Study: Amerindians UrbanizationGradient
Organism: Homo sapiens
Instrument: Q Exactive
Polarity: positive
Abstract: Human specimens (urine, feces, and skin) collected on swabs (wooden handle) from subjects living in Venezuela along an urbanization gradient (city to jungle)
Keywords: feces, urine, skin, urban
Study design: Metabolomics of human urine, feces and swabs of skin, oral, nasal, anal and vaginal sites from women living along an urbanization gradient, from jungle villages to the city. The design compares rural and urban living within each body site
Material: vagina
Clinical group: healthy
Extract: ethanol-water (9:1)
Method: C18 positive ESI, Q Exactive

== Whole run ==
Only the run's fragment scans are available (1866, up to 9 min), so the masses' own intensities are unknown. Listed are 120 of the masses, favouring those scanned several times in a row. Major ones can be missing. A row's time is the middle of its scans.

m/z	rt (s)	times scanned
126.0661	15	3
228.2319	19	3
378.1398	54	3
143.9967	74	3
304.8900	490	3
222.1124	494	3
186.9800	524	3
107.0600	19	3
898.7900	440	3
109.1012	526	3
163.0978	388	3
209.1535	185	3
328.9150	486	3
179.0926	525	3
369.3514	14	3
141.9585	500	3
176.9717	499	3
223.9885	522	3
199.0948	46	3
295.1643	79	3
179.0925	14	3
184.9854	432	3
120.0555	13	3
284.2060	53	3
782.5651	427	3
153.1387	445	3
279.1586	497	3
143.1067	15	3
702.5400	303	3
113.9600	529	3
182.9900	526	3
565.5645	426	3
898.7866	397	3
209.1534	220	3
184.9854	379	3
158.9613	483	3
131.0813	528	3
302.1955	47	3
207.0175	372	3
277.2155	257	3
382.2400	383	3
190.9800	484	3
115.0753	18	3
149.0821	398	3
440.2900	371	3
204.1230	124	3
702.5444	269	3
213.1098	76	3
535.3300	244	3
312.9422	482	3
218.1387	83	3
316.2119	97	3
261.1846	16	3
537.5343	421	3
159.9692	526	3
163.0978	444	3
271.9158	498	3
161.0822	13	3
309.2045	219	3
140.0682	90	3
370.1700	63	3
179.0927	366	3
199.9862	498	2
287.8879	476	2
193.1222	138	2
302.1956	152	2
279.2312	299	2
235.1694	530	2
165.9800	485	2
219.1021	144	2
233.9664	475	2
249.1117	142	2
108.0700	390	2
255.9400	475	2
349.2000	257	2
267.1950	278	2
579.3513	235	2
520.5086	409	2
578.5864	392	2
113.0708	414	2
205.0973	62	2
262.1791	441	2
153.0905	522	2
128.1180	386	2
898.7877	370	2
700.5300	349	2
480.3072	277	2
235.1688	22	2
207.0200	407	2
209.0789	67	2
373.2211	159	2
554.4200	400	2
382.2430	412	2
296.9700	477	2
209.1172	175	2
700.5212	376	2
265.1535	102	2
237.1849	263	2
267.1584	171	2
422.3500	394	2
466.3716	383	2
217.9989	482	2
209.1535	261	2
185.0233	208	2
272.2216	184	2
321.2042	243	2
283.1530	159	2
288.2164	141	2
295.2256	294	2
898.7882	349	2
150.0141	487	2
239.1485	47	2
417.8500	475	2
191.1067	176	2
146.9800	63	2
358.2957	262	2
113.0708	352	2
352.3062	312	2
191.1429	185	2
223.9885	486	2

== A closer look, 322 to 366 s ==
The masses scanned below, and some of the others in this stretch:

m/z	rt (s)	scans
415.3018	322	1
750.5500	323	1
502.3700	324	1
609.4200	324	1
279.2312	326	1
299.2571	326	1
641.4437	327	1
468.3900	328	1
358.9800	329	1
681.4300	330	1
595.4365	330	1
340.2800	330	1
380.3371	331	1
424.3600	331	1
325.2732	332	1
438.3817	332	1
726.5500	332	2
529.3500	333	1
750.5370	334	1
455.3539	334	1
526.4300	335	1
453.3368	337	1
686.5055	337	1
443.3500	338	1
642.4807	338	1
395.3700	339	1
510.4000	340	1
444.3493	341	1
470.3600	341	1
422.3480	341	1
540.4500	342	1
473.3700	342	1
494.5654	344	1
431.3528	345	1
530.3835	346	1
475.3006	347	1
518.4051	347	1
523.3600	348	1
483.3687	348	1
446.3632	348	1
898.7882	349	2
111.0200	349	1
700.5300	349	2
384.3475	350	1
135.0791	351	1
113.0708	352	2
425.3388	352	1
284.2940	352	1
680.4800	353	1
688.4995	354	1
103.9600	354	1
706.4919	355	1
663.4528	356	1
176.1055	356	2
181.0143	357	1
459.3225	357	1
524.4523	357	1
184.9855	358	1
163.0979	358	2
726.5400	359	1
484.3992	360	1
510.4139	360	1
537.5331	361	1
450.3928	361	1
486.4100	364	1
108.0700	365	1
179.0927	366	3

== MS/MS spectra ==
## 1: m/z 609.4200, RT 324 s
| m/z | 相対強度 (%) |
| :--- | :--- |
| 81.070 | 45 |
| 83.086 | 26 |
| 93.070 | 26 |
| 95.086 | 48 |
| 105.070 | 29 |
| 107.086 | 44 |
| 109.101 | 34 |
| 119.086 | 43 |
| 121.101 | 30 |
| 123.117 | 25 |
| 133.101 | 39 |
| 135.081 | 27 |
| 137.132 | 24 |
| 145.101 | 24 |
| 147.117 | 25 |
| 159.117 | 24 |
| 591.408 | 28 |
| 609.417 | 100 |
Best ion formula, uncertain: C31H61O11+. Another ion of the same compound would help confirm this. Estimated probability 0.53.
Assigned peaks: 609.417 precursor; 591.408 C31H59O10+ (loss of H2O); 159.117 C12H15+; 147.117 C11H15+; 145.101 C11H13+; 137.132 C10H17+; 135.081 C9H11O+; 133.101 C10H13+; 123.117 C9H15+; 119.086 C9H11+; 109.101 C8H13+; 107.086 C8H11+; 105.070 C8H9+; 95.086 C7H11+; 93.070 C7H9+; 83.086 C6H11+; 81.070 C6H9+

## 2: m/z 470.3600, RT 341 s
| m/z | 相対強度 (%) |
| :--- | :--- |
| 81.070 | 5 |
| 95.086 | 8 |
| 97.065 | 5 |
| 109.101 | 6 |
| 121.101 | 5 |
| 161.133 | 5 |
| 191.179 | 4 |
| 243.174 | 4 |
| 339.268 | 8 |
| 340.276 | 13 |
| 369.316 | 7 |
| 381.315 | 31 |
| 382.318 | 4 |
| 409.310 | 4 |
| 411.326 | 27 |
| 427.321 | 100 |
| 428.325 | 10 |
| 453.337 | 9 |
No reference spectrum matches. Formula candidates: C30H48NO3+, score 0.55; C28H49NNaO3+, score 0.10. Assuming C30H48NO3+: assigned ions: 453.337 C30H45O3+, 427.321 C28H43O3+, 411.326 C28H43O2+, 409.310 C28H41O2+, 381.315 C27H41O+, 369.316 C26H41O+, 339.268 C24H35O+, 243.174 C17H23O+, 161.133 C12H17+, 109.101 C8H13+, 97.065 C6H9O+, 95.086 C7H11+, 81.070 C6H9+.

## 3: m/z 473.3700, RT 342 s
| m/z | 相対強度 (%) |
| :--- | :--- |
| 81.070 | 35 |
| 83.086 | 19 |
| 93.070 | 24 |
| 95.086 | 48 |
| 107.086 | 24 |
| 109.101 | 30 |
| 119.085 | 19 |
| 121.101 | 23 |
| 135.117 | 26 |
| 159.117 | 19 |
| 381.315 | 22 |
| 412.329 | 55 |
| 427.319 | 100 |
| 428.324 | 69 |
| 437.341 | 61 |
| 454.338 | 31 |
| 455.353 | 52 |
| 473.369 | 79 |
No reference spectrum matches. No formula scored well. Fragments with one fitting formula: 159.117 C12H15+, 135.117 C10H15+, 119.085 C9H11+, 109.101 C8H13+, 107.086 C8H11+, 95.086 C7H11+, 93.070 C7H9+, 83.086 C6H11+, 81.070 C6H9+.

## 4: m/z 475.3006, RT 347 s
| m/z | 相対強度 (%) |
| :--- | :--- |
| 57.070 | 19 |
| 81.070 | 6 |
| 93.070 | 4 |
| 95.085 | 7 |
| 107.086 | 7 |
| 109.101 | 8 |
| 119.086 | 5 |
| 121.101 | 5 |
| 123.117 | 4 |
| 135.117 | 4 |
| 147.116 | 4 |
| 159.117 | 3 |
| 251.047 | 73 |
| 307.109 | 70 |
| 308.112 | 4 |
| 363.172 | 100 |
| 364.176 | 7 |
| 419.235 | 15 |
Tentatively bis(2,4-ditert-butylphenyl) hydrogen phosphate, CC(C)(C)c1ccc(OP(=O)(O)Oc2ccc(C(C)(C)C)cc2C(C)(C)C)c(C(C)(C)C)c1 (C28H43O4P, [M+H]+). Estimated probability 0.56.
Assigned peaks: 419.235 C24H36O4P+ (loss of C4H8); 363.172 C20H28O4P+; 307.109 C16H20O4P+; 251.047 C12H12O4P+; 135.117 C10H15+; 119.086 C9H11+; 109.101 C8H13+; 107.086 C8H11+; 95.085 C7H11+; 93.070 C7H9+; 81.070 C6H9+; 57.070 C4H9+
Ranked candidates for C28H43O4P [M+H]+: 56% bis(2,4-ditert-butylphenyl) hydrogen phosphate, CC(C)(C)c1ccc(OP(=O)(O)Oc2ccc(C(C)(C)C)cc2C(C)(C)C)c(C(C)(C)C)c1; 44% not listed

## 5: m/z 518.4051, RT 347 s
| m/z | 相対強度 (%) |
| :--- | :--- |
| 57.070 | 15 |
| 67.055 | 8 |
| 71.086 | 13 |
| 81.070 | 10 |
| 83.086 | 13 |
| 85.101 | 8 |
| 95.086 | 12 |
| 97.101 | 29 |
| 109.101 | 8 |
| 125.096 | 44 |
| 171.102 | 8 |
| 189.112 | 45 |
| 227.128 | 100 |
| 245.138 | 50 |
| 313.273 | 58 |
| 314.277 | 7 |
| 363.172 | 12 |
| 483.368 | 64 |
Best ion formula, uncertain: C28H56NO7+.
Assigned peaks: 483.368 C28H51O6+ (loss of H2O + NH3); 313.273 C19H37O3+; 245.138 C12H21O5+; 227.128 C12H19O4+; 189.112 C9H17O4+; 171.102 C9H15O3+; 125.096 C8H13O+; 109.101 C8H13+; 97.101 C7H13+; 95.086 C7H11+; 85.101 C6H13+; 83.086 C6H11+; 81.070 C6H9+; 71.086 C5H11+; 67.055 C5H7+; 57.070 C4H9+

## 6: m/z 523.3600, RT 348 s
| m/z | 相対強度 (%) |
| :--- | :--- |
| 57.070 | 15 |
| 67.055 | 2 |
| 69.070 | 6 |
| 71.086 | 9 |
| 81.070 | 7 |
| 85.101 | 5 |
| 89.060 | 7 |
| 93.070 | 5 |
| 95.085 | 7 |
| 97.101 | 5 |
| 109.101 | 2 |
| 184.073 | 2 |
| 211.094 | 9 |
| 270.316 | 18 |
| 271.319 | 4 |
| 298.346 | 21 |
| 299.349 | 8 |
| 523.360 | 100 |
Best ion formula, uncertain: C28H52NaO7+. Estimated probability 0.56.
Assigned peaks: 523.360 precursor; 211.094 C9H16NaO4+; 109.101 C8H13+; 97.101 C7H13+; 95.085 C7H11+; 93.070 C7H9+; 85.101 C6H13+; 81.070 C6H9+; 71.086 C5H11+; 69.070 C5H9+; 67.055 C5H7+; 57.070 C4H9+

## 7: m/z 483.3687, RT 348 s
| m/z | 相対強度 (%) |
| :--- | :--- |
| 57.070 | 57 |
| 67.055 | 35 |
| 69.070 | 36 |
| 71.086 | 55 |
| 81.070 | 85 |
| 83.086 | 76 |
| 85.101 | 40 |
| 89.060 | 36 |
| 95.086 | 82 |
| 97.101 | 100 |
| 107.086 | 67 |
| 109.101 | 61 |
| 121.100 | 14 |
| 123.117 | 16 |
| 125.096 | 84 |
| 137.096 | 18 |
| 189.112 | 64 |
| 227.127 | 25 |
Best ion formula, uncertain: C28H51O6+. Possibly formed in the source. Estimated probability 0.85.
Assigned peaks: 227.127 C12H19O4+; 189.112 C9H17O4+; 137.096 C9H13O+; 125.096 C8H13O+; 123.117 C9H15+; 109.101 C8H13+; 107.086 C8H11+; 97.101 C7H13+; 95.086 C7H11+; 85.101 C6H13+; 83.086 C6H11+; 81.070 C6H9+; 71.086 C5H11+; 69.070 C5H9+; 67.055 C5H7+; 57.070 C4H9+

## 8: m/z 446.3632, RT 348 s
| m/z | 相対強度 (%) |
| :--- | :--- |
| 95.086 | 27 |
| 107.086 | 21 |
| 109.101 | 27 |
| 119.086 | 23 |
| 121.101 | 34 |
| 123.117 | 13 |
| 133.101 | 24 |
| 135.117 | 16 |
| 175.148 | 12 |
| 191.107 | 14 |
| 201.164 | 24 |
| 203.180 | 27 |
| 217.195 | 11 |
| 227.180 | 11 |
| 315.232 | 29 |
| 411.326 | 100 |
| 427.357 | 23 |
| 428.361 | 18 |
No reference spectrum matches. Formula candidates: C28H48NO3+, score 0.71. Top candidate: [M+H]+ of C28H47NO3. Assuming C28H48NO3+: fragments: 411.326 C28H43O2+, 315.232 C21H31O2+, 227.180 C17H23+, 217.195 C16H25+, 203.180 C15H23+, 201.164 C15H21+, 191.107 C12H15O2+, 175.148 C13H19+, 135.117 C10H15+, 133.101 C10H13+, 123.117 C9H15+, 119.086 C9H11+, 109.101 C8H13+, 107.086 C8H11+, 95.086 C7H11+. Losses from the precursor: H2O + NH3 to 411.326.

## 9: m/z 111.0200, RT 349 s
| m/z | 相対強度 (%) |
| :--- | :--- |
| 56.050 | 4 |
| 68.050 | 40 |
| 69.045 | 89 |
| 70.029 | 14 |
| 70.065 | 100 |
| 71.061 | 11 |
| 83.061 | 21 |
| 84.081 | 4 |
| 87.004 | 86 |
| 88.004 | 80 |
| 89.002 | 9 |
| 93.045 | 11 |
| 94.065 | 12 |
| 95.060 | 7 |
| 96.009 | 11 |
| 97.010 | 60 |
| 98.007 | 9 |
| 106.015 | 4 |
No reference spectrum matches. No formula scored well.

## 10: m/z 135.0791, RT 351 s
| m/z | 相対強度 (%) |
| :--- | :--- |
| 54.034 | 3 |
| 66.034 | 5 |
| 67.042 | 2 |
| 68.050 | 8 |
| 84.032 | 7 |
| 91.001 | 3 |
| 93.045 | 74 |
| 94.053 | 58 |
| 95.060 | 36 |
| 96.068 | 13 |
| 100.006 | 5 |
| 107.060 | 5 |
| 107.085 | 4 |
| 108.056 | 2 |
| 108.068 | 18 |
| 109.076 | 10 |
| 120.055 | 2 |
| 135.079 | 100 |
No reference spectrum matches. No formula scored well. Losses from the precursor: HCN to 108.068. Fragments with one fitting formula: 107.085 C8H11+, 107.060 C6H7N2+, 95.060 C5H7N2+, 93.045 C5H5N2+, 68.050 C4H6N+, 66.034 C4H4N+.

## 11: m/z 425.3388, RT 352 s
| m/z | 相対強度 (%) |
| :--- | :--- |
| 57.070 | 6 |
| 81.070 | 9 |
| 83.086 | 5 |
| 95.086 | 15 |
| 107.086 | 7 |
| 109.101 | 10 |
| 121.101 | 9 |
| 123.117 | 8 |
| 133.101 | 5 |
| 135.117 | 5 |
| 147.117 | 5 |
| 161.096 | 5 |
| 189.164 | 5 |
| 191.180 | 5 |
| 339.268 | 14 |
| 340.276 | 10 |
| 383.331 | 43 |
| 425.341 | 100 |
Best ion formula, uncertain: C29H45O2+. This scan alone may not settle the call. Estimated probability 0.81.
Assigned peaks: 425.341 precursor; 383.331 C27H43O+ (loss of C2H2O); 340.276 C24H36O+•; 339.268 C24H35O+ (loss of C5H10O); 191.180 C14H23+; 189.164 C14H21+; 161.096 C11H13O+; 147.117 C11H15+; 135.117 C10H15+; 133.101 C10H13+; 123.117 C9H15+; 109.101 C8H13+; 107.086 C8H11+; 95.086 C7H11+; 83.086 C6H11+; 81.070 C6H9+; 57.070 C4H9+

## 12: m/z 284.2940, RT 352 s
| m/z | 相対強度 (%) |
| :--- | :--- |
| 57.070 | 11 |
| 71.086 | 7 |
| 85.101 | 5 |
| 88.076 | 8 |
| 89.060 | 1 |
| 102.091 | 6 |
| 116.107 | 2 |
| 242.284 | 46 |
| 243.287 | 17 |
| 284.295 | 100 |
[M+H]+ of C18H37NO; a weak lead is N-hexadecylacetamide, CCCCCCCCCCCCCCCCNC(C)=O or something close to it. Estimated probability 0.62.
Assigned peaks: 284.295 precursor; 242.284 C16H36N+ (loss of C2H2O); 116.107 C6H14NO+; 102.091 C5H12NO+; 88.076 C4H10NO+; 85.101 C6H13+; 71.086 C5H11+; 57.070 C4H9+

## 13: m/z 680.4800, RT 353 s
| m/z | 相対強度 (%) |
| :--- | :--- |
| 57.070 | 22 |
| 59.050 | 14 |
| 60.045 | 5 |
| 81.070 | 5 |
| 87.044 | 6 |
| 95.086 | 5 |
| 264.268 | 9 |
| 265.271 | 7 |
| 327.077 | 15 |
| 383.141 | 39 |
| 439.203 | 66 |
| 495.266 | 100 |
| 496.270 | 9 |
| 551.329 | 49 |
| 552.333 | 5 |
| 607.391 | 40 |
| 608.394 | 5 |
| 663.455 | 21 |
[M+NH4]+ of C42H63O4P, probably Tris(2,4-di-tert-butylphenyl)phosphate, CC(C)(C)c1ccc(OP(=O)(Oc2ccc(C(C)(C)C)cc2C(C)(C)C)Oc2ccc(C(C)(C)C)cc2C(C)(C)C)c(C(C)(C)C)c1. Estimated probability 0.83.
Assigned peaks: 663.455 C42H64O4P+ (loss of NH3); 607.391 C38H56O4P+ (loss of C4H11N); 551.329 C34H48O4P+; 495.266 C30H40O4P+; 439.203 C26H32O4P+; 383.141 C22H24O4P+; 327.077 C18H16O4P+; 264.268 C18H34N+; 95.086 C7H11+; 81.070 C6H9+; 59.050 C3H7O+; 57.070 C4H9+ (piece *C(C)(C)C)
Ranked candidates for C42H63O4P [M+NH4]+: 83% Tris(2,4-di-tert-butylphenyl)phosphate, CC(C)(C)c1ccc(OP(=O)(Oc2ccc(C(C)(C)C)cc2C(C)(C)C)Oc2ccc(C(C)(C)C)cc2C(C)(C)C)c(C(C)(C)C)c1; 17% not listed

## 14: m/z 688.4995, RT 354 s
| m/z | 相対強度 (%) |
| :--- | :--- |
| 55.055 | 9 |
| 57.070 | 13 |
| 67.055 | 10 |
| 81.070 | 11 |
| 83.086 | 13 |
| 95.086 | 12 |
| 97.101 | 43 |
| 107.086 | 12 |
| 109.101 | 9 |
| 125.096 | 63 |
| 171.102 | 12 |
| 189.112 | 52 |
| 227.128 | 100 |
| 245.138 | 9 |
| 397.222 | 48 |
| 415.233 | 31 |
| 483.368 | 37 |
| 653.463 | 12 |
Best ion formula, uncertain: C37H70NO10+.
Assigned peaks: 653.463 C37H65O9+ (loss of H2O + NH3); 483.368 C28H51O6+; 415.233 C21H35O8+; 245.138 C12H21O5+; 227.128 C12H19O4+; 189.112 C9H17O4+; 171.102 C9H15O3+; 125.096 C8H13O+; 109.101 C8H13+; 107.086 C8H11+; 97.101 C7H13+; 95.086 C7H11+; 83.086 C6H11+; 81.070 C6H9+; 67.055 C5H7+; 57.070 C4H9+; 55.055 C4H7+

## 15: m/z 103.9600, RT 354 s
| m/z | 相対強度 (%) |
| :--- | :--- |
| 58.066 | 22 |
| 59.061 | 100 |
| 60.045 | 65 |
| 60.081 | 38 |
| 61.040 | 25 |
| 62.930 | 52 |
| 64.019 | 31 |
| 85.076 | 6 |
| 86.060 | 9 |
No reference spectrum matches. No formula scored well.

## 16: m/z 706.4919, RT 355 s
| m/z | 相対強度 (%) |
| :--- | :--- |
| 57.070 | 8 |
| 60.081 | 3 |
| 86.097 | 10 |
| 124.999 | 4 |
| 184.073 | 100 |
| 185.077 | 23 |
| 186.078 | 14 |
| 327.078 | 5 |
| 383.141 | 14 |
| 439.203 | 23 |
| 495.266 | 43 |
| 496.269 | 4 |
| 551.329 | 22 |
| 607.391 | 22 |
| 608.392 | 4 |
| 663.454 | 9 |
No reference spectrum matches. No formula scored well. Fragments with one fitting formula: 86.097 C5H12N+, 57.070 C4H9+.

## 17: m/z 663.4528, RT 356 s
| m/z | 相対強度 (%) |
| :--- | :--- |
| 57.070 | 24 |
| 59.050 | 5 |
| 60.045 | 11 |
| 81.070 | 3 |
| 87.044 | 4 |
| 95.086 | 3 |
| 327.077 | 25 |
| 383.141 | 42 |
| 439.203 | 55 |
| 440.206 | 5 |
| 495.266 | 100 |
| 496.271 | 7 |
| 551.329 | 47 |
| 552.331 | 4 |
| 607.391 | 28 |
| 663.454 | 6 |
Comes out with scan 13, and together they fit one molecule, C42H63O4P, as [M+NH4]+ there and [M+H]+ here. Without that clue: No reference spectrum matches. No formula scored well. Losses from the precursor: C4H8 to 607.391. Fragments with one fitting formula: 60.045 C2H6NO+, 57.070 C4H9+.

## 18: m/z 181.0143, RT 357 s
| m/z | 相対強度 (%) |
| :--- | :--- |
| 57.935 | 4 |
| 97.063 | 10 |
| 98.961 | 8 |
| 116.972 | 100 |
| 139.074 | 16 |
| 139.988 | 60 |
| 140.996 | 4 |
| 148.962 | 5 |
Likely nickel adduct ion: NiC6H9N3+. Estimated probability 0.60.

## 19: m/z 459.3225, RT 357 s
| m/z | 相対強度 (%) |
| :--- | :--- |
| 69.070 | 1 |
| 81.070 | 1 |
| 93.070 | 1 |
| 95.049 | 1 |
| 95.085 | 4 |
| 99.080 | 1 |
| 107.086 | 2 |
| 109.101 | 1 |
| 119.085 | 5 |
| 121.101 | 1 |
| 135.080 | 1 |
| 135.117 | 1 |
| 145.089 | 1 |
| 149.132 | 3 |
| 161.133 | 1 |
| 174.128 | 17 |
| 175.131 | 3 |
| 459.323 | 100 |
Composition C30H44NaO2+; not identified further. Another ion of the same compound would help confirm this.

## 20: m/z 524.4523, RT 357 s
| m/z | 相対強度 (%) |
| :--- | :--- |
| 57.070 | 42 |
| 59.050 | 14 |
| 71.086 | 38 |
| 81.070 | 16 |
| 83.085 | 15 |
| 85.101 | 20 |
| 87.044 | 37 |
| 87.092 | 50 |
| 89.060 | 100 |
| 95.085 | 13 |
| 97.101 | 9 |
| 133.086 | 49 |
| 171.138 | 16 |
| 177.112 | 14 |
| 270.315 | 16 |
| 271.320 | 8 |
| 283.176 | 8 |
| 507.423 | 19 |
Likely formula C28H58O7 ([M+NH4]+, ion C28H62NO7+). This scan alone may not settle the call. Estimated probability 0.91.
Assigned peaks: 507.423 C28H59O7+ (loss of NH3); 283.176 C12H27O7+; 270.315 C18H40N+; 171.138 C10H19O2+; 97.101 C7H13+; 95.085 C7H11+; 87.044 C4H7O2+; 85.101 C6H13+; 83.085 C6H11+; 81.070 C6H9+; 71.086 C5H11+; 59.050 C3H7O+; 57.070 C4H9+
Ranked candidates for C28H58O7 [M+NH4]+: 44% CCCCCCCCCCCCCCCCOCCOCCOCCOCCOCCOCCO; 56% not listed

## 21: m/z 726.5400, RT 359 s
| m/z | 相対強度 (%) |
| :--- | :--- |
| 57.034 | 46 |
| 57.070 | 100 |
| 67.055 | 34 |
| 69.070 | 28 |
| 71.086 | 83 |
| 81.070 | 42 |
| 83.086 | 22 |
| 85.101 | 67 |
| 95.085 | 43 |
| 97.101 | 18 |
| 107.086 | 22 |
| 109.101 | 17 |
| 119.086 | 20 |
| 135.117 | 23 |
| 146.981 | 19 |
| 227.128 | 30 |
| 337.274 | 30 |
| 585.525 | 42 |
Best ion formula, uncertain: C41H77NO7P+. Estimated probability 0.50.
Assigned peaks: 585.525 C39H69O3+; 337.274 C21H37O3+; 227.128 C12H19O4+; 135.117 C10H15+; 119.086 C9H11+; 109.101 C8H13+; 107.086 C8H11+; 97.101 C7H13+; 95.085 C7H11+; 85.101 C6H13+; 83.086 C6H11+; 81.070 C6H9+; 71.086 C5H11+; 69.070 C5H9+; 67.055 C5H7+; 57.070 C4H9+; 57.034 C3H5O+

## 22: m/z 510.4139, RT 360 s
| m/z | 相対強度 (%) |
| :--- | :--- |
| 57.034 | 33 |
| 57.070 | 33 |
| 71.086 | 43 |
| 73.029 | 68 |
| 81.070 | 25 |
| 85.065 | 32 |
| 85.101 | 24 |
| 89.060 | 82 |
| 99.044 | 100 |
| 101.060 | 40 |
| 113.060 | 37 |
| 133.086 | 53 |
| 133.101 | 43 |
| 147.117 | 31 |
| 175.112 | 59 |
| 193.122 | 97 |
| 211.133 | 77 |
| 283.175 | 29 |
Likely formula C30H52O5 ([M+NH4]+, ion C30H56NO5+). Estimated probability 0.88.
Assigned peaks: 211.133 C12H19O3+; 193.122 C12H17O2+; 175.112 C12H15O+; 147.117 C11H15+; 133.101 C10H13+; 113.060 C6H9O2+; 101.060 C5H9O2+; 99.044 C5H7O2+; 85.101 C6H13+; 85.065 C5H9O+; 81.070 C6H9+; 73.029 C3H5O2+; 71.086 C5H11+; 57.070 C4H9+; 57.034 C3H5O+

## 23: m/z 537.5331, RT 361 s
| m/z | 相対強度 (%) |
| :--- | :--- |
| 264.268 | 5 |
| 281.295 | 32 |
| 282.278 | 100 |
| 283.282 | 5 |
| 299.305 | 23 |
Likely N-[2-(hexadecanoylamino)ethyl]hexadecanamide, CCCCCCCCCCCCCCCC(=O)NCCNC(=O)CCCCCCCCCCCCCCC or a close isomer (C34H68N2O2, [M+H]+). Estimated probability 0.71.
Assigned peaks: 299.305 C18H39N2O+; 282.278 C18H36NO+; 281.295 C18H37N2+; 264.268 C18H34N+

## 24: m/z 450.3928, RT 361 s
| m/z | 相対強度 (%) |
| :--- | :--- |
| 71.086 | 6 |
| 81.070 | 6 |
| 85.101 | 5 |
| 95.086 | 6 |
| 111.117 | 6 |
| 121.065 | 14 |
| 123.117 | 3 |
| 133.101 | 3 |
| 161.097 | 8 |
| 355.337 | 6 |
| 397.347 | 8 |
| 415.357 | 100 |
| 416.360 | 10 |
Best ion formula, uncertain: C28H52NO3+. This scan alone may not settle the call. Estimated probability 0.79.
Assigned peaks: 415.357 C28H47O2+ (loss of H2O + NH3); 397.347 C28H45O+ (loss of 2 H2O + NH3); 355.337 C26H43+; 161.097 C11H13O+; 121.065 C8H9O+; 111.117 C8H15+; 95.086 C7H11+; 85.101 C6H13+; 81.070 C6H9+; 71.086 C5H11+

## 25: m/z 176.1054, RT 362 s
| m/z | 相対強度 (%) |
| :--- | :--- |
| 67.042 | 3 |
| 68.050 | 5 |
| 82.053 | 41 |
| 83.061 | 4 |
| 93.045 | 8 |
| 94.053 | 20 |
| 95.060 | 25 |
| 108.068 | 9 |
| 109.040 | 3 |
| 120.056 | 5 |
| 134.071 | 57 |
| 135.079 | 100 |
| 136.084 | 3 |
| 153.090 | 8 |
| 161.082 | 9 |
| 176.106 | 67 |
Best ion formula, uncertain: C9H15NNaO+. Another ion of the same compound would help confirm this.

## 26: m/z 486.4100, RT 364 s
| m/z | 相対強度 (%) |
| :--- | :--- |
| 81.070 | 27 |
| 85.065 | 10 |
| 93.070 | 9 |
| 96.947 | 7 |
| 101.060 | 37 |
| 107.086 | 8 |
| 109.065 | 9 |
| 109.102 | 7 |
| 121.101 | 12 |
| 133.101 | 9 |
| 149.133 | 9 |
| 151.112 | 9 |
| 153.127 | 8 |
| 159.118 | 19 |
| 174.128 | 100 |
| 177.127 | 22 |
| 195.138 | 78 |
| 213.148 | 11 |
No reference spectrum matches. No formula scored well. Fragments with one fitting formula: 174.128 C12H16N+, 159.118 C12H15+, 151.112 C10H15O+, 149.133 C11H17+, 133.101 C10H13+, 109.102 C8H13+, 107.086 C8H11+, 93.070 C7H9+, 81.070 C6H9+.

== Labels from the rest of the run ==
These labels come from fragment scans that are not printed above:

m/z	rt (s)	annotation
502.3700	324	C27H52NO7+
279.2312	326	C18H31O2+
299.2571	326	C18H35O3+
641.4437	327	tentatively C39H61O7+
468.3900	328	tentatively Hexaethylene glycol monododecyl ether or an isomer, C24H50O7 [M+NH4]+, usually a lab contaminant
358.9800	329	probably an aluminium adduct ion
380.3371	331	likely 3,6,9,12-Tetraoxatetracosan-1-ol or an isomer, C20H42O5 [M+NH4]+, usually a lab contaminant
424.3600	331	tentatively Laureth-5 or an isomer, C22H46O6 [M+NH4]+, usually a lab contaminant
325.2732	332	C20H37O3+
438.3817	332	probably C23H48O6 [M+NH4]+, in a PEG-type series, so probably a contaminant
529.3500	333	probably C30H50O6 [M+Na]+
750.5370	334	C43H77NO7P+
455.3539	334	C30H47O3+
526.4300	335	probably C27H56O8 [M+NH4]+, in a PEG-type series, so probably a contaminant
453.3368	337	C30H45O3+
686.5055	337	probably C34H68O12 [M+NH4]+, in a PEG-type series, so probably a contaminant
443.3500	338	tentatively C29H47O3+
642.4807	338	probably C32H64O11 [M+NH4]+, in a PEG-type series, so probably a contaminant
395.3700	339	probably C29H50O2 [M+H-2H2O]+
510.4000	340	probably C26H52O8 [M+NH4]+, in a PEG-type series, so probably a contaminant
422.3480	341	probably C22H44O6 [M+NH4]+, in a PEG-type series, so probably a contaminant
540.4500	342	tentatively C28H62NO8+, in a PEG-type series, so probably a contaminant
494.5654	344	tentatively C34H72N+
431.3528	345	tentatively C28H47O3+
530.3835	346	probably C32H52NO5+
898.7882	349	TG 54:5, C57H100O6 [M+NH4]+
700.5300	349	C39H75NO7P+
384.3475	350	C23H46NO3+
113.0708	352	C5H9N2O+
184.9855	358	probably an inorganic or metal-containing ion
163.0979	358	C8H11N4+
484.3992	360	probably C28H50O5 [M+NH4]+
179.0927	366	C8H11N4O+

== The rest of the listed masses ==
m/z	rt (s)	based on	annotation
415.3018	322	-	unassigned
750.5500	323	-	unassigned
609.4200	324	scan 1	tentatively C31H61O11+
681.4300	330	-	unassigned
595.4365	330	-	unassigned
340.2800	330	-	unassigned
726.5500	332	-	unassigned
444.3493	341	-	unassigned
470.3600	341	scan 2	unassigned
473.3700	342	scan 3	unassigned
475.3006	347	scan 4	tentatively bis(2,4-ditert-butylphenyl) hydrogen phosphate, C28H43O4P [M+H]+, usually a lab contaminant
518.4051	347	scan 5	tentatively C28H56NO7+
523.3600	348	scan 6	tentatively C28H52NaO7+
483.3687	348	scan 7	tentatively C28H51O6+
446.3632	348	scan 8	unassigned
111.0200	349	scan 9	unassigned
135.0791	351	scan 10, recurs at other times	unassigned (perhaps background, or a peak's tail)
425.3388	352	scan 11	tentatively C29H45O2+
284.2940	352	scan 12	tentatively N-hexadecylacetamide or an isomer, C18H37NO [M+H]+
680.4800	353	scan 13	likely Tris(2,4-di-tert-butylphenyl)phosphate, C42H63O4P [M+NH4]+, usually a lab contaminant
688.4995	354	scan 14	tentatively C37H70NO10+
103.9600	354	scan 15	unassigned
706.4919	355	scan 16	unassigned
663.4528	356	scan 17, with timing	probably [M+H]+ of the molecule that gives 680.4800 (likely Tris(2,4-di-tert-butylphenyl)phosphate), usually a lab contaminant
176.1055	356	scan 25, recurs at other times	tentatively C9H15NNaO+ (perhaps background, or a peak's tail)
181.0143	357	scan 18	probably a nickel adduct ion
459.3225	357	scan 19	probably C30H44NaO2+
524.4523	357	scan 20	probably C28H58O7 [M+NH4]+
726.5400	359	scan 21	tentatively C41H77NO7P+
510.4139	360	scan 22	probably C30H52O5 [M+NH4]+
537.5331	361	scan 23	likely N-[2-(hexadecanoylamino)ethyl]hexadecanamide or an isomer, C34H68N2O2 [M+H]+, usually a lab contaminant
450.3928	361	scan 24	tentatively C28H52NO3+
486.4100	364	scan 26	unassigned
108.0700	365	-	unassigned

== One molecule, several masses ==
- At 353 s, 2 masses probably come from one molecule, likely Tris(2,4-di-tert-butylphenyl)phosphate (C42H63O4P), usually a lab contaminant: 680.4800 [M+NH4]+ and 663.4528 [M+H]+.